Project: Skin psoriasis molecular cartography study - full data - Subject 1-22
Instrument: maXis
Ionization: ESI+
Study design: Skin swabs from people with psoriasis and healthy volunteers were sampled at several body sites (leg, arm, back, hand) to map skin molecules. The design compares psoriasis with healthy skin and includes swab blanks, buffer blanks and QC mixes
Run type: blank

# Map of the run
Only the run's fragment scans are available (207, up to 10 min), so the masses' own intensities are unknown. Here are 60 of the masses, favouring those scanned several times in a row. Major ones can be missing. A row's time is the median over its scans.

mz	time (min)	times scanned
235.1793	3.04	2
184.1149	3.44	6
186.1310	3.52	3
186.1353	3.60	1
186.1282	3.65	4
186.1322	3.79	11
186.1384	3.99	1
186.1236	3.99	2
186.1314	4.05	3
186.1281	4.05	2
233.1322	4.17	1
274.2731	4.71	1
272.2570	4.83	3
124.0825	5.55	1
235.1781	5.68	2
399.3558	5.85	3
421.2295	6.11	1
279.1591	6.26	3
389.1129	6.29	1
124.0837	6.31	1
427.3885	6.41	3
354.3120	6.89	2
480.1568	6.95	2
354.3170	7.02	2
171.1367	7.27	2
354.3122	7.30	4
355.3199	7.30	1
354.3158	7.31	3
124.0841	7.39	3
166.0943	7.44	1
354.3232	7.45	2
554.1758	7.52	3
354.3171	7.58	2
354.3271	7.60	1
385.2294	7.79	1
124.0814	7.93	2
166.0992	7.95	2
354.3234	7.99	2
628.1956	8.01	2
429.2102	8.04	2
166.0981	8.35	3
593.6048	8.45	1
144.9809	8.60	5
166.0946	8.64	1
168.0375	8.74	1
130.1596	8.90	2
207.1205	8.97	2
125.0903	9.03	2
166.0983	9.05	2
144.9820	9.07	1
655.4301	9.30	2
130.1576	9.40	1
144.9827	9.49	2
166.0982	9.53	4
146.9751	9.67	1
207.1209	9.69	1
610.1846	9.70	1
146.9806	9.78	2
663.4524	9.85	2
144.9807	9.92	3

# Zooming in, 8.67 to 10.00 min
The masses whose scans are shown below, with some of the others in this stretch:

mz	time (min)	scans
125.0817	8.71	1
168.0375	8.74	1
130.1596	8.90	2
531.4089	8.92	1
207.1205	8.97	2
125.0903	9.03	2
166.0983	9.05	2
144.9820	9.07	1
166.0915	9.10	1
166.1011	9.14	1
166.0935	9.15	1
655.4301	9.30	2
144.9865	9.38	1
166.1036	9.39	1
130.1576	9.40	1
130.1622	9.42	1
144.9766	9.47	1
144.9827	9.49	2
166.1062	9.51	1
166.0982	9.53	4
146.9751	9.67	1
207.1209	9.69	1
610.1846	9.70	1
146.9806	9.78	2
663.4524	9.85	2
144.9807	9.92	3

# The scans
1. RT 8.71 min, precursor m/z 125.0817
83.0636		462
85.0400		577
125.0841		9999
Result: Best ion formula, uncertain: C5H9N4+. May be an in-source fragment.

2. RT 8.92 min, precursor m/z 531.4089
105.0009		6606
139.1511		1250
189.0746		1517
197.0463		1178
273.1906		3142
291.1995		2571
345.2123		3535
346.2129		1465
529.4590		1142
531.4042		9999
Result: Likely CCCCCCCCCCCCOC(=O)CCSCCC(=O)OCCCCCCC(O)CCCCC or a close isomer (C30H58O5S, [M+H]+).

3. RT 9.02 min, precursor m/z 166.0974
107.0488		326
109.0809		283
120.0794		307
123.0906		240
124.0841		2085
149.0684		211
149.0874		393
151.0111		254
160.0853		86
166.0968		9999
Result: Best ion formula, uncertain: C8H12N3O+. A better scan would help confirm this.

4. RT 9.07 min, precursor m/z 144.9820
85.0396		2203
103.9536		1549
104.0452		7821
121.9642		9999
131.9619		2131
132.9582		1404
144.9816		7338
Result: Best ion formula, uncertain: C5H2N2NaS+. A better scan would help confirm this. Some main peaks are unassigned, so the spectrum may be mixed.

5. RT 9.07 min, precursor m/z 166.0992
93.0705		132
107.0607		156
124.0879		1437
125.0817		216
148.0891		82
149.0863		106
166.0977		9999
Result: Ion C8H12N3O+, likely [M+H]+ of C8H11N3O; structure open.

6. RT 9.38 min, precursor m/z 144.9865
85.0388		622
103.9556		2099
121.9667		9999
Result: Likely inorganic or metal-containing ion.

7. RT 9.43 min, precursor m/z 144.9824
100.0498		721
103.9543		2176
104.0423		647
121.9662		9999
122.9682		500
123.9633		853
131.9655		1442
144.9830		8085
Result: Best ion formula, uncertain: C5H2N2NaS+. A better scan would help confirm this. Some main peaks are unassigned, so the spectrum may be mixed.

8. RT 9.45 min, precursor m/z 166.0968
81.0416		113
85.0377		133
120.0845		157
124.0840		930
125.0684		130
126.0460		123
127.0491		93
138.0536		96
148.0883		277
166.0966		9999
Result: Composition C8H12N3O+; not identified further. A better scan would help confirm this.

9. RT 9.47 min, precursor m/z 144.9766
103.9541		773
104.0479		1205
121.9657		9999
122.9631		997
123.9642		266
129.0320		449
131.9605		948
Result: Likely inorganic or metal-containing ion. A better scan would help confirm this.

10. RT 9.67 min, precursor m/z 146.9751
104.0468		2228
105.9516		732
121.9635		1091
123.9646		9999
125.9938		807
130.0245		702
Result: Likely inorganic or metal-containing ion. A better scan would help confirm this.

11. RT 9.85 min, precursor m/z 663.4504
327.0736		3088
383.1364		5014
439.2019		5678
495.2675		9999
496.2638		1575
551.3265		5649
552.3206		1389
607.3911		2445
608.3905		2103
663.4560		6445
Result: Likely Tris(2,4-di-tert-butylphenyl)phosphate, CC(C)(C)c1ccc(OP(=O)(Oc2ccc(C(C)(C)C)cc2C(C)(C)C)Oc2ccc(C(C)(C)C)cc2C(C)(C)C)c(C(C)(C)C)c1 (C42H63O4P, [M+H]+). Class: Organic phosphoric acids and derivatives.
Fragment ions:
  m/z 663.4560 C42H64O4P+ precursor
  m/z 607.3911 C38H56O4P+ (C4H8 lost)
  m/z 551.3265 C34H48O4P+
  m/z 495.2675 C30H40O4P+
  m/z 439.2019 C26H32O4P+
Ranked candidates for C42H63O4P [M+H]+:
  Tris(2,4-di-tert-butylphenyl)phosphate, CC(C)(C)c1ccc(OP(=O)(Oc2ccc(C(C)(C)C)cc2C(C)(C)C)Oc2ccc(C(C)(C)C)cc2C(C)(C)C)c(C(C)(C)C)c1 80%
  none of these 20%

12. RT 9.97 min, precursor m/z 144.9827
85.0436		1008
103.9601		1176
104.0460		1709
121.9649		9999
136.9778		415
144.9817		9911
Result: Likely inorganic or metal-containing ion.

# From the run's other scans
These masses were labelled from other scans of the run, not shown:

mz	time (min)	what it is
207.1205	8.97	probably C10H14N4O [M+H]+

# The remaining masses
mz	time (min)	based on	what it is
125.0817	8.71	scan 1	tentatively C5H9N4+
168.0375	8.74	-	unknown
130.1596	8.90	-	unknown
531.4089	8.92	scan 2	likely CCCCCCCCCCCCOC(=O)CCSCCC(=O)OCCCCCCC(O)CCCCC or an isomer, C30H58O5S [M+H]+, usually a lab contaminant
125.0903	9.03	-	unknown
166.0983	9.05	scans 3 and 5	probably C8H11N3O [M+H]+
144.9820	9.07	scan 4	tentatively C5H2N2NaS+ (the spectrum may be mixed)
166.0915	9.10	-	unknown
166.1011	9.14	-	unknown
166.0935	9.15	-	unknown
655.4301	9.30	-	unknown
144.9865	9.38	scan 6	probably an inorganic or metal-containing ion
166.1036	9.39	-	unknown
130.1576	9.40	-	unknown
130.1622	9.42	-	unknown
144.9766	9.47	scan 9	probably an inorganic or metal-containing ion
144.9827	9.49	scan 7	tentatively C5H2N2NaS+ (the spectrum may be mixed)
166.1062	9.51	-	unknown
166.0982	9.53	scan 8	probably C8H12N3O+
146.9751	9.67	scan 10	probably an inorganic or metal-containing ion
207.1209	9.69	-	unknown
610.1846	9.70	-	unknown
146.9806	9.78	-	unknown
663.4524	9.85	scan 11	likely Tris(2,4-di-tert-butylphenyl)phosphate, C42H63O4P [M+H]+, usually a lab contaminant
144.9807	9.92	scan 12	probably an inorganic or metal-containing ion